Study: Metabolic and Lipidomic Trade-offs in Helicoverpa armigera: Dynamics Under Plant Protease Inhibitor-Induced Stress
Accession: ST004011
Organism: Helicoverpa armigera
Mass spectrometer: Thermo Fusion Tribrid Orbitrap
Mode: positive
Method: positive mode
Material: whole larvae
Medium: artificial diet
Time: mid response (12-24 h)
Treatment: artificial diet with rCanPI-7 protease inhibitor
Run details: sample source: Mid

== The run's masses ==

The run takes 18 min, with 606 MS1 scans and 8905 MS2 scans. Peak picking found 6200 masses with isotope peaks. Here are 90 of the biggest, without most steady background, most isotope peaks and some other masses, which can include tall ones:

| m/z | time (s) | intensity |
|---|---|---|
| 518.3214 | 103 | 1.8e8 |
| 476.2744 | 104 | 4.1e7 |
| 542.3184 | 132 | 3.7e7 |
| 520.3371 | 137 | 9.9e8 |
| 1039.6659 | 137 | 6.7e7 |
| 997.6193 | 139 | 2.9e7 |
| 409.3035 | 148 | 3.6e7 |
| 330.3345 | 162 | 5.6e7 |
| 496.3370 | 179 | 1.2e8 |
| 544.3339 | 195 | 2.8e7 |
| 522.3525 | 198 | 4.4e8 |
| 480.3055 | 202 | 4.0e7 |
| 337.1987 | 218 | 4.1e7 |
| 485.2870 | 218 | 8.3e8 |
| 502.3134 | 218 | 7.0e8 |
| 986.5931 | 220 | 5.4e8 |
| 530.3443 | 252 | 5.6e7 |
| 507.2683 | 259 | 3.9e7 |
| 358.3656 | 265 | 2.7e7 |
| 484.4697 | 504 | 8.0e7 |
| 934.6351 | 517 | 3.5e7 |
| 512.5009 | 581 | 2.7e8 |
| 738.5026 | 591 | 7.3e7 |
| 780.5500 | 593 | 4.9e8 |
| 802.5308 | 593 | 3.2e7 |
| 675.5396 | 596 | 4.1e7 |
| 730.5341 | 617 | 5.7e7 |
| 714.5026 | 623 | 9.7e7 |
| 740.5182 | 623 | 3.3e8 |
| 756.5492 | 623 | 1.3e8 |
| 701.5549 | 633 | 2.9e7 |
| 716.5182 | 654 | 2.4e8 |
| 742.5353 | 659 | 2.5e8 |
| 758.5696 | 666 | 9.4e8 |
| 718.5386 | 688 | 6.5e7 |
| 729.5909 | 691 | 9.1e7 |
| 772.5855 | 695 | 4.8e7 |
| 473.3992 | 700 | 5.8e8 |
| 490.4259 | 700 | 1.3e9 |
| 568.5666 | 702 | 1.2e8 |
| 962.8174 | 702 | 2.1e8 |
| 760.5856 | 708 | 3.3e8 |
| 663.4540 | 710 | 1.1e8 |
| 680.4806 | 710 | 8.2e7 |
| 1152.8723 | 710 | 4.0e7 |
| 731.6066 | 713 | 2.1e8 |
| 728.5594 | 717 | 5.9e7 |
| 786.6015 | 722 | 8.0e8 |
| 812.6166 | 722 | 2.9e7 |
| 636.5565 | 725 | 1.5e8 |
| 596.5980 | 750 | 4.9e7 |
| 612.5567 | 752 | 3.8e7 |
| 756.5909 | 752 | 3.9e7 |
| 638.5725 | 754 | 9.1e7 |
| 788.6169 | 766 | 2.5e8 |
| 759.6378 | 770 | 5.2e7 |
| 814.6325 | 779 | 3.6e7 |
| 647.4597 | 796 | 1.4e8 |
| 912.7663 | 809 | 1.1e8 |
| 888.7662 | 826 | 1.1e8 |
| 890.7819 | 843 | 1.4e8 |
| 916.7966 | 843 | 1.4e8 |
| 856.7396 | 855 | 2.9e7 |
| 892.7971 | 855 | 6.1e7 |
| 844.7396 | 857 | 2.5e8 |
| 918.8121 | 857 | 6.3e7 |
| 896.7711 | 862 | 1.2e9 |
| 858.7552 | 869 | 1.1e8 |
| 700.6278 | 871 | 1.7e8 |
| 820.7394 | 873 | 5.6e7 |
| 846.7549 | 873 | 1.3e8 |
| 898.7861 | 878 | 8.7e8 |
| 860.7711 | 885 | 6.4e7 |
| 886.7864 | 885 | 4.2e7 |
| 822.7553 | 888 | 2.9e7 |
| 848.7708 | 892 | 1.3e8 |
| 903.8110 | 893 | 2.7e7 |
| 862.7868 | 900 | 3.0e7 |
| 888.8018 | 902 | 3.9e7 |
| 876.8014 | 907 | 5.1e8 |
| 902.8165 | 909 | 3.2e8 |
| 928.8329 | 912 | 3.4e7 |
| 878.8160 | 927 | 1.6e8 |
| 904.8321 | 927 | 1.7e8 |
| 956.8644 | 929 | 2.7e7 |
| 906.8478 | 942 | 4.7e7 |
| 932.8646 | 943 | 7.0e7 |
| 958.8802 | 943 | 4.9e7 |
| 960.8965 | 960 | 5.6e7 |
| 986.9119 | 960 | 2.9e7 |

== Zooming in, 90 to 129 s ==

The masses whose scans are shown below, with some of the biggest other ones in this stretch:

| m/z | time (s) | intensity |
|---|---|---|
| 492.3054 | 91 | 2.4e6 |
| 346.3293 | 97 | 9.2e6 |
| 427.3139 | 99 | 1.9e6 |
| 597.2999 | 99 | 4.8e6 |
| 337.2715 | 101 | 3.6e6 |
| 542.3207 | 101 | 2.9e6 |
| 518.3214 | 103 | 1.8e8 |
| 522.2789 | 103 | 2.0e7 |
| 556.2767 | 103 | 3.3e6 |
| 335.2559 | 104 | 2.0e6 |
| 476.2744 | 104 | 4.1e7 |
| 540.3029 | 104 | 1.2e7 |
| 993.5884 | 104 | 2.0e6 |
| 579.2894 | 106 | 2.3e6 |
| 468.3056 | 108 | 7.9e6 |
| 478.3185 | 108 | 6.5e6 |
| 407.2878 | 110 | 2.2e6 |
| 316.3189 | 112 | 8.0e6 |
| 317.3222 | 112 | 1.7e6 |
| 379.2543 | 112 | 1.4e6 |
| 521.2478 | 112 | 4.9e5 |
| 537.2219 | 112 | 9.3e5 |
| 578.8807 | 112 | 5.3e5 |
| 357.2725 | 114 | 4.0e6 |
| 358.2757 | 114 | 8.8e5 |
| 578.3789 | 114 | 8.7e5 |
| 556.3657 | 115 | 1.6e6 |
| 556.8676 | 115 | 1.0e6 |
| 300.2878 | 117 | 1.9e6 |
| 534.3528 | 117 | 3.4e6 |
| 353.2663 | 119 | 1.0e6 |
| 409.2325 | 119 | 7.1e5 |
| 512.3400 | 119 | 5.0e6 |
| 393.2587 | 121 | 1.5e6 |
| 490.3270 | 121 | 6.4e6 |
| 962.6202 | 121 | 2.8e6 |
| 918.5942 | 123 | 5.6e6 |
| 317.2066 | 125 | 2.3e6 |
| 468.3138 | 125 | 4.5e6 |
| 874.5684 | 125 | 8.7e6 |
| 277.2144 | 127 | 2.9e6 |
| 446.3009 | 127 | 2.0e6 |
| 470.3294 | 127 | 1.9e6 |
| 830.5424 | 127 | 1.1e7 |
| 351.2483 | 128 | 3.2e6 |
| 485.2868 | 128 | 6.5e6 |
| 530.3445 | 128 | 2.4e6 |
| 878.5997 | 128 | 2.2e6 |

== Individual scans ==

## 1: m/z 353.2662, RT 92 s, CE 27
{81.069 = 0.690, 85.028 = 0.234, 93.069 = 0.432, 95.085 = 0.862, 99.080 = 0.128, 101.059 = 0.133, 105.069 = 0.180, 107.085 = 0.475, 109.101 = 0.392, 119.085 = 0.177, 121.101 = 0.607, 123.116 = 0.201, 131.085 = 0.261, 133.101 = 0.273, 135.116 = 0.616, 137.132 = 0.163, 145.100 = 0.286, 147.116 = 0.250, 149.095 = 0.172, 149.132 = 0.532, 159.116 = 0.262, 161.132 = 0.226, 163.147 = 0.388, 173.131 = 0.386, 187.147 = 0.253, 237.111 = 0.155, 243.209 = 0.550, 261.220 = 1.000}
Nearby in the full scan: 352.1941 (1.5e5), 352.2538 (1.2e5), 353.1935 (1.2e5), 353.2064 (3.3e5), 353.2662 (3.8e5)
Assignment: A weak lead: MG 18:3, C21H36O4, [M+H]+. The spectrum may be mixed.
Peaks: 261.220 C18H29O+ loss of C3H8O3; 243.209 C18H27+; 187.147 C14H19+; 173.131 C13H17+; 163.147 C12H19+; 161.132 C12H17+; 159.116 C12H15+; 149.132 C11H17+; 149.095 C10H13O+; 147.116 C11H15+; 145.100 C11H13+; 137.132 C10H17+; 135.116 C10H15+; 133.101 C10H13+; 131.085 C10H11+; 123.116 C9H15+; 121.101 C9H13+; 119.085 C9H11+; 109.101 C8H13+; 107.085 C8H11+; 105.069 C8H9+; 101.059 C5H9O2+; 99.080 C6H11O+; 95.085 C7H11+; 93.069 C7H9+; 85.028 C4H5O2+; 81.069 C6H9+

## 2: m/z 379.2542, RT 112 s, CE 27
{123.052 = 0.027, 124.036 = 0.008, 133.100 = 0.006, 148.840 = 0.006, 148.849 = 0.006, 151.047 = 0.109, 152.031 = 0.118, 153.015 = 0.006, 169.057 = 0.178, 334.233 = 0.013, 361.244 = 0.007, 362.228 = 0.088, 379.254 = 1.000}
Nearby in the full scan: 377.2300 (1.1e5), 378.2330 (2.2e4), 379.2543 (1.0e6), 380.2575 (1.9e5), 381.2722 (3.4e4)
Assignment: [M+Na]+ of C19H36N2O4; a weak lead is Gln-C14:0, CCCCCCCCCCCCCC(=O)NC(CCC(N)=O)C(=O)O or something close to it.
Chance of each structure for C19H36N2O4 [M+Na]+: Gln-C14:0, CCCCCCCCCCCCCC(=O)NC(CCC(N)=O)C(=O)O: 0.18; something else: 0.82
Peaks: 379.254 precursor; 362.228 C19H33NNaO4+ loss of NH3; 334.233 C18H33NNaO3+ loss of CH3NO; 169.057 C5H10N2NaO3+; 152.031 C5H7NNaO3+; 151.047 C5H8N2NaO2+; 124.036 C4H7NNaO2+; 123.052 C4H8N2NaO+

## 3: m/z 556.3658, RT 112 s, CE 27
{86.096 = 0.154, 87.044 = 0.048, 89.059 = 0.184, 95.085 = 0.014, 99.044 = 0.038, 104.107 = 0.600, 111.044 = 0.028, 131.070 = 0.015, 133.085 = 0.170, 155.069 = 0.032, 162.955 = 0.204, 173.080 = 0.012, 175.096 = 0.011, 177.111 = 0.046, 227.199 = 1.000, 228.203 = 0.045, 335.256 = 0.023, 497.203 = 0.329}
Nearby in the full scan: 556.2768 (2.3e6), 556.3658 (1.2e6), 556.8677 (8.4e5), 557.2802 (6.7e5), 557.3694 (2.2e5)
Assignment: Reads as multiply charged ion. This ion alone may not settle the call. The spectrum may be mixed.

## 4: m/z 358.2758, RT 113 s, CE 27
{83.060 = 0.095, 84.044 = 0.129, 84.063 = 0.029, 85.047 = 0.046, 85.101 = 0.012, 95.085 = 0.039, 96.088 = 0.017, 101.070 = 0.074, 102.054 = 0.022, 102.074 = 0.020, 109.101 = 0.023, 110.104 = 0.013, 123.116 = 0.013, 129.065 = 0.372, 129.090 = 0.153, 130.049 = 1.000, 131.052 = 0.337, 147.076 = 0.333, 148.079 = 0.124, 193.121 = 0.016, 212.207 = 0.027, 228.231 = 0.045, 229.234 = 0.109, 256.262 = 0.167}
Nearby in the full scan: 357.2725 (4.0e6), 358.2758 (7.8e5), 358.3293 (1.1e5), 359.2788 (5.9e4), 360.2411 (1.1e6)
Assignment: [M+H]+ of C19H36N2O4; a weak lead is Gln-C14:0, CCCCCCCCCCCCCC(=O)NC(CCC(N)=O)C(=O)O or something close to it. The selected precursor is its M+1 isotope peak.

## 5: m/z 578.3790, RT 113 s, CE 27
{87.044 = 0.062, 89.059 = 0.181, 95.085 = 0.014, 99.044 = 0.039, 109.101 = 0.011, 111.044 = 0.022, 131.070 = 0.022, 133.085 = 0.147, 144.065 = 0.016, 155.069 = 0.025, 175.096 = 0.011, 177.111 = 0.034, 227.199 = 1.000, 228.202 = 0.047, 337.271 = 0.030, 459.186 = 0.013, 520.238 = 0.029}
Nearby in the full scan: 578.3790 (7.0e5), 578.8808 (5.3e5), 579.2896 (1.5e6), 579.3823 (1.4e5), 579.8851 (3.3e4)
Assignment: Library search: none. Tentative formulas, best first: C29H57NO8P+, score 0.18. Low-mass fragments fit 89.059 C4H9O2+, 87.044 C4H7O2+. Commonly read as 89.059 (polyethylene glycol unit), though other structures fit.

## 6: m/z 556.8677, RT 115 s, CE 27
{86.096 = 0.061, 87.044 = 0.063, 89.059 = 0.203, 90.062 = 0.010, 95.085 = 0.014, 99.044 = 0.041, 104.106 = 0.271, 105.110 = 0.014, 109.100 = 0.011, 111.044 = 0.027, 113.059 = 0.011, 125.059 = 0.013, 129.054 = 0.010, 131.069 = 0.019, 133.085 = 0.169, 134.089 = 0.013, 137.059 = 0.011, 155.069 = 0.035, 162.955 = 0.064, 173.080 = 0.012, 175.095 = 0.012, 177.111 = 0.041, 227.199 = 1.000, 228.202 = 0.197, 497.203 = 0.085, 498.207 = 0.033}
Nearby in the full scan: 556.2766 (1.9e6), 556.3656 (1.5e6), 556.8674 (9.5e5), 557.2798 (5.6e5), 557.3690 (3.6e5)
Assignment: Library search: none. No confident formula. Low-mass fragments fit 104.106 C5H14NO+, 89.059 C4H9O2+, 87.044 C4H7O2+, 86.096 C5H12N+. Commonly read as 104.106 (choline), 89.059 (polyethylene glycol unit), though other structures fit. The spectrum may be mixed.

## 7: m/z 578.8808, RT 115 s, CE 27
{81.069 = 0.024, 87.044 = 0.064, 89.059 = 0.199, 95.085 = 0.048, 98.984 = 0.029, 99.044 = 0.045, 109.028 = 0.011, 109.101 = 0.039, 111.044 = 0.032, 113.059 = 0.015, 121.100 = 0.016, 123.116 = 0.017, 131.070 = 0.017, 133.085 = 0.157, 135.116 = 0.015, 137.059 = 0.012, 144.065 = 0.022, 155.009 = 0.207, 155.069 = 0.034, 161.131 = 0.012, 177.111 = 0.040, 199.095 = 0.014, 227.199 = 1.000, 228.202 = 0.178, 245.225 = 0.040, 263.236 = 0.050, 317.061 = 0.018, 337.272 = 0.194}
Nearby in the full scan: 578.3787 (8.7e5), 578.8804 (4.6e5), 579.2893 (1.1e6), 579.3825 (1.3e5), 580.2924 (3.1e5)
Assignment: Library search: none. No confident formula. Low-mass fragments fit 89.059 C4H9O2+, 87.044 C4H7O2+. Commonly read as 89.059 (polyethylene glycol unit), though other structures fit. The spectrum may be mixed.

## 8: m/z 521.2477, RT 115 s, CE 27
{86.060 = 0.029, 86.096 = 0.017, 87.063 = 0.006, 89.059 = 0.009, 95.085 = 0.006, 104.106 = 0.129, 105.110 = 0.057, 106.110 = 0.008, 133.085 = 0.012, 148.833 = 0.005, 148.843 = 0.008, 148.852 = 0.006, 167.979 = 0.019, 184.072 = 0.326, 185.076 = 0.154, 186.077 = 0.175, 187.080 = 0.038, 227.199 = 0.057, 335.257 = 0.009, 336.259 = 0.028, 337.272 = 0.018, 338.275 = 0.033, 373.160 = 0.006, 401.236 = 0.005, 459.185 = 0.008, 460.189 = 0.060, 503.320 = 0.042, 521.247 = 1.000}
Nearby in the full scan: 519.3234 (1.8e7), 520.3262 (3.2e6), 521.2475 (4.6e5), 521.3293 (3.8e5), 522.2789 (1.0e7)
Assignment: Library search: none. No confident formula. Low-mass fragments fit 104.106 C5H14NO+, 86.096 C5H12N+, 86.060 C4H8NO+. Commonly read as 104.106 (choline), though other structures fit. The spectrum may be mixed.

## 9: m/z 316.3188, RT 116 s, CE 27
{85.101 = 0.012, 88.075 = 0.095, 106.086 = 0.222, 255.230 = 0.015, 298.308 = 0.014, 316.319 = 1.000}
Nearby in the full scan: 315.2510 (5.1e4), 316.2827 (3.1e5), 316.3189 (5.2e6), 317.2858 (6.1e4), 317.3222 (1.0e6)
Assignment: Ion formula C19H42NO2+; adduct and structure open.
Peaks: 316.319 precursor; 298.308 C19H40NO+ loss of H2O; 85.101 C6H13+

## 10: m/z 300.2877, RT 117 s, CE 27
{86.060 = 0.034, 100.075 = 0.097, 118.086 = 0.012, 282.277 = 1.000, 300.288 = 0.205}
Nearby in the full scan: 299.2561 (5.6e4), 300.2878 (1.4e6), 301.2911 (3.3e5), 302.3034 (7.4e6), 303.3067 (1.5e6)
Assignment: A weak lead: SPB 18:1;O2, C18H37NO2, [M+H]+.
Peaks: 300.288 precursor; 282.277 C18H36NO+ loss of H2O; 100.075 C5H10NO+

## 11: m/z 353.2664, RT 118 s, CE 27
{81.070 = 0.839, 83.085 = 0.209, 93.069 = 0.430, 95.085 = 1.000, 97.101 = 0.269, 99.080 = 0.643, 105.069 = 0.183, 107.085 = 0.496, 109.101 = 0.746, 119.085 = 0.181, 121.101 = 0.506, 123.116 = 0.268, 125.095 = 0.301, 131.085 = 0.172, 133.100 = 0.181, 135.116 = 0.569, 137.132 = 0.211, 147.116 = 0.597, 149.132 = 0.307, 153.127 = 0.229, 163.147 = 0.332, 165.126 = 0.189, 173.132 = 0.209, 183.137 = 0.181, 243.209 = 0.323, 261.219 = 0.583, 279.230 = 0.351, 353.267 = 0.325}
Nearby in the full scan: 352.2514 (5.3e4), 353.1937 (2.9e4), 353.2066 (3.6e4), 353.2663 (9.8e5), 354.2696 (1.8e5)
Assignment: C21H37O4+; most likely C21H38O5 as [M+H-H2O]+. No structure assigned.
Peaks: 353.267 precursor; 279.230 C18H31O2+ loss of C3H6O2; 261.219 C18H29O+ loss of C3H8O3; 243.209 C18H27+; 183.137 C11H19O2+; 173.132 C13H17+; 165.126 C11H17O+; 163.147 C12H19+; 153.127 C10H17O+; 149.132 C11H17+; 147.116 C11H15+; 137.132 C10H17+; 135.116 C10H15+; 133.100 C10H13+; 131.085 C10H11+; 125.095 C8H13O+; 123.116 C9H15+; 121.101 C9H13+; 119.085 C9H11+; 109.101 C8H13+; 107.085 C8H11+; 105.069 C8H9+; 99.080 C6H11O+; 97.101 C7H13+; 95.085 C7H11+; 93.069 C7H9+; 83.085 C6H11+; 81.070 C6H9+

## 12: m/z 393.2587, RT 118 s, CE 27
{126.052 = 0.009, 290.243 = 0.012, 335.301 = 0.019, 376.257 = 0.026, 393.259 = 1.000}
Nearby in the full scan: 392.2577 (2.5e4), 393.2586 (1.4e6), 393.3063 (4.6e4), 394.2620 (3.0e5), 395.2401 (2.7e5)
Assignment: Best ion formula, uncertain: C21H38NaO5+. This ion alone may not settle the call.

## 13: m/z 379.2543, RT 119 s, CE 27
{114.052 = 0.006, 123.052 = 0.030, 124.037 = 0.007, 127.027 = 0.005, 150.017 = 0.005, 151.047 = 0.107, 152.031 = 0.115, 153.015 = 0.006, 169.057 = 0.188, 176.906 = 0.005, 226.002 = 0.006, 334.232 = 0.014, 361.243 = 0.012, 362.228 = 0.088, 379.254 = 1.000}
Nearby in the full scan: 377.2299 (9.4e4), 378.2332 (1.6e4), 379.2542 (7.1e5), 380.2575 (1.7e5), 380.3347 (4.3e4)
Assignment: [M+Na]+ of C19H36N2O4; a weak lead is Gln-C14:0, CCCCCCCCCCCCCC(=O)NC(CCC(N)=O)C(=O)O or something close to it.
Chance of each structure for C19H36N2O4 [M+Na]+: Gln-C14:0, CCCCCCCCCCCCCC(=O)NC(CCC(N)=O)C(=O)O: 0.18; something else: 0.82
Peaks: 379.254 precursor; 362.228 C19H33NNaO4+ loss of NH3; 361.243 C19H34N2NaO3+ loss of H2O; 334.232 C18H33NNaO3+ loss of CH3NO; 169.057 C5H10N2NaO3+; 152.031 C5H7NNaO3+; 151.047 C5H8N2NaO2+; 123.052 C4H8N2NaO+

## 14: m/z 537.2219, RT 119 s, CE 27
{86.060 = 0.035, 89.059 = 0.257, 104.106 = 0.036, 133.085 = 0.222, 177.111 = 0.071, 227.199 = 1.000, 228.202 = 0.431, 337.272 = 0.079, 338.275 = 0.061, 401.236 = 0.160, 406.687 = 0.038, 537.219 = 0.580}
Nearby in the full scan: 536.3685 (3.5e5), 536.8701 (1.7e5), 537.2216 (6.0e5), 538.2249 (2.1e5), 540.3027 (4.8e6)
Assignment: C29H38KO7+; most likely C29H38O7 as [M+K]+. No structure assigned. This ion alone may not settle the call.
Peaks: 537.219 precursor; 227.199 C14H27O2+

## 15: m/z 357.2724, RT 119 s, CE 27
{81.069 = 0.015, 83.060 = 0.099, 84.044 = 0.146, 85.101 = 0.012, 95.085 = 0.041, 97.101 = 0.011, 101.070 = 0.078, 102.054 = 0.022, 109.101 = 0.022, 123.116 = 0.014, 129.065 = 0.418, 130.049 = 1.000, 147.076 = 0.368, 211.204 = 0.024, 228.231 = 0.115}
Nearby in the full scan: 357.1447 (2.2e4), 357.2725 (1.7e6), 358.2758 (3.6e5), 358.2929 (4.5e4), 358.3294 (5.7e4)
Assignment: Elutes with scan 2, and the two masses fit one molecule, C19H36N2O4, as [M+Na]+ there and [M+H]+ here. [M+H]+, C19H36N2O4, CCCCCCCCCCCCCC(=O)NC(CCC(N)=O)C(=O)O, Gln-C14:0 [level 2] Branching and double-bond position are not determined by this spectrum.
Peaks: 228.231 C14H30NO+; 211.204 C14H27O+; 147.076 C5H11N2O3+; 130.049 C5H8NO3+; 129.065 C5H9N2O2+; 123.116 C9H15+; 109.101 C8H13+; 102.054 C4H8NO2+; 101.070 C4H9N2O+; 97.101 C7H13+; 95.085 C7H11+; 85.101 C6H13+; 84.044 C4H6NO+; 83.060 C4H7N2+; 81.069 C6H9+

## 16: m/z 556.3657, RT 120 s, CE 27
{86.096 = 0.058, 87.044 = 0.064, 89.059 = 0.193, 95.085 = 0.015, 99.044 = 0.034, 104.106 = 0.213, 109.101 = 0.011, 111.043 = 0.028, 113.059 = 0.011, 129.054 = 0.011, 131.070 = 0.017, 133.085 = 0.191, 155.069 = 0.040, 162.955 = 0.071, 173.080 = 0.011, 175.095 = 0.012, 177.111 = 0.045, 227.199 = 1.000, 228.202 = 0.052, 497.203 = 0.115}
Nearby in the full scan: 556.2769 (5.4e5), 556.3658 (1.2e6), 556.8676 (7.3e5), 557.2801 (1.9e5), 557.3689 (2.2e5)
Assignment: Reads as multiply charged ion. This ion alone may not settle the call. The spectrum may be mixed.

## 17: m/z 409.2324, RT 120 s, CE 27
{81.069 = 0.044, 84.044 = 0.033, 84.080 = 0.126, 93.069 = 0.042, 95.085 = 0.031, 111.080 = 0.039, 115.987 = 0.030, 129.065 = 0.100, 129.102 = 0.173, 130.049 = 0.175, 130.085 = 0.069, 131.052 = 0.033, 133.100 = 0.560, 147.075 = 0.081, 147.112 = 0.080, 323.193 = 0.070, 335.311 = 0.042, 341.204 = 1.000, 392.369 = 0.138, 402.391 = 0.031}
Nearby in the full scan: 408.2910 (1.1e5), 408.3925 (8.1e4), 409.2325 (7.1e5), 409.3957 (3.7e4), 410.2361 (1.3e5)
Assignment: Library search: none. Tentative formulas, best first: C21H33N2O6+, score 0.24. Low-mass fragments fit 133.100 C10H13+, 84.080 C5H10N+.

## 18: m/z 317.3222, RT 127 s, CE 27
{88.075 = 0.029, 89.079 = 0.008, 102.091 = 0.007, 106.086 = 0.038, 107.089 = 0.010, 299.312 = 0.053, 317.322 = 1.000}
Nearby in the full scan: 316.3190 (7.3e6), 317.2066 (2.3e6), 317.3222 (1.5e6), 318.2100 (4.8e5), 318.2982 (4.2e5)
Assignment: Ion formula C19H42NO2+; adduct and structure open. The selected precursor is its M+1 isotope peak. The spectrum may be mixed.

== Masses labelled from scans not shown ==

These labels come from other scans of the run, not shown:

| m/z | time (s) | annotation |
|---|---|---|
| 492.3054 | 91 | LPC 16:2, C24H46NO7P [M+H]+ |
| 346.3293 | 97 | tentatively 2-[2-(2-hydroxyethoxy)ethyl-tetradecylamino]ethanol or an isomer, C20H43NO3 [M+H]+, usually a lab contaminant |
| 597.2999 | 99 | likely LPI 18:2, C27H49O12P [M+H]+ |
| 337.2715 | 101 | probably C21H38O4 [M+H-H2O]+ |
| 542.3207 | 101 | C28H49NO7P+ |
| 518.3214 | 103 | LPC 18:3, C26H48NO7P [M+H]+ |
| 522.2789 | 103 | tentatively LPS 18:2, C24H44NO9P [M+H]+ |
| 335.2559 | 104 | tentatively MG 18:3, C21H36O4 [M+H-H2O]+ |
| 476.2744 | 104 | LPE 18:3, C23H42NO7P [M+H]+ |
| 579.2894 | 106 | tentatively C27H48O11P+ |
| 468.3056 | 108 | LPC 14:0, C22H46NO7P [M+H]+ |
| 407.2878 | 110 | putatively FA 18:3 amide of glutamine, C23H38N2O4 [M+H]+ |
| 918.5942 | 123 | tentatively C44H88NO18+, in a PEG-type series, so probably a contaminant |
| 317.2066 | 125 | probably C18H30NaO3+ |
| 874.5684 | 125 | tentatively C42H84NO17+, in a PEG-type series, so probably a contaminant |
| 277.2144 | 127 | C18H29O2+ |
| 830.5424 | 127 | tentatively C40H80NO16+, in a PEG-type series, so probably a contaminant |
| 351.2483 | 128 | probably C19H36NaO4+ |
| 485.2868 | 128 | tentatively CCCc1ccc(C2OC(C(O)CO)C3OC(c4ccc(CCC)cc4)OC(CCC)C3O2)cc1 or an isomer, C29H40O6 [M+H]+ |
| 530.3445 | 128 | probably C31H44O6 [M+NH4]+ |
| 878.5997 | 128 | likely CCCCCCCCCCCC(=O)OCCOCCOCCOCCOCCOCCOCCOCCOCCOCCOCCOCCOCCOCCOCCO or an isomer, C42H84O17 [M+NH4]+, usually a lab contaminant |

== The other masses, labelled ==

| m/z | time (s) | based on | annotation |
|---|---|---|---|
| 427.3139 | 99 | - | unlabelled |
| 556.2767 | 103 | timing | probably [M+K]+ of the molecule that gives 518.3214 (LPC 18:3) |
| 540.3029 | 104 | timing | probably [M+Na]+ of the molecule that gives 518.3214 (LPC 18:3) |
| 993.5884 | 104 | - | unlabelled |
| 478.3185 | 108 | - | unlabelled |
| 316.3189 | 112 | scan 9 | C19H42NO2+ |
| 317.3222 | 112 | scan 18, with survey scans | probably an isotope peak of 316.3189 |
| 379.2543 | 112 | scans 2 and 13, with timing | probably [M+Na]+ of the molecule that gives 357.2725 (putatively Gln-C14:0 or an isomer) |
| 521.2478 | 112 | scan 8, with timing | probably [M+Na]+ of the molecule that gives 537.2219 (C29H38O7) |
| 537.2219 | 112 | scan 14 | probably C29H38O7 [M+K]+ |
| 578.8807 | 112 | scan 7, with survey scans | probably an isotope peak of 578.3789 |
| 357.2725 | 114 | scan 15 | putatively Gln-C14:0 or an isomer, C19H36N2O4 [M+H]+ |
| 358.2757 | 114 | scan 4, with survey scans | probably an isotope peak of 357.2725 |
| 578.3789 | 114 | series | probably an ethoxylated polymer, one of a series 44.026 Da apart in neutral mass |
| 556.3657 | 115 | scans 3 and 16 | probably a multiply charged ion, in a PEG-type series, so probably a contaminant |
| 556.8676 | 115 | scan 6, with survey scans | probably an isotope peak of 556.3657 |
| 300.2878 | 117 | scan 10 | tentatively SPB 18:1;O2, C18H37NO2 [M+H]+ |
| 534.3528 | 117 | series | probably an ethoxylated polymer, one of a series 44.026 Da apart in neutral mass |
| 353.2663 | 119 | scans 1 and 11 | tentatively MG 18:3, C21H36O4 [M+H]+ (the spectrum may be mixed) |
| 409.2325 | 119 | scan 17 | unlabelled |
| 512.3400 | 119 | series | probably an ethoxylated polymer, one of a series 44.026 Da apart in neutral mass |
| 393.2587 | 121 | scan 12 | tentatively C21H38NaO5+ |
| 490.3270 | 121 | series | probably an ethoxylated polymer, one of a series 44.026 Da apart in neutral mass |
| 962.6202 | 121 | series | probably an ethoxylated polymer, one of a series 44.026 Da apart in neutral mass |
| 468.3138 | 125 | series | probably an ethoxylated polymer, one of a series 44.026 Da apart in neutral mass |
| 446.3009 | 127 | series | probably an ethoxylated polymer, one of a series 44.026 Da apart in neutral mass |
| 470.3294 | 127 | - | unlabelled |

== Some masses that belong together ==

- At 103 s, 3 masses probably come from one molecule, LPC 18:3 (C26H48NO7P): 518.3214 [M+H]+, 540.3029 [M+Na]+ and 556.2767 [M+K]+.
- At 112 s, 2 masses probably come from one molecule, C29H38O7: 537.2219 [M+K]+ and 521.2478 [M+Na]+.
- At 114 s, 2 masses probably come from one molecule, putatively Gln-C14:0 or an isomer (C19H36N2O4): 357.2725 [M+H]+ and 379.2543 [M+Na]+.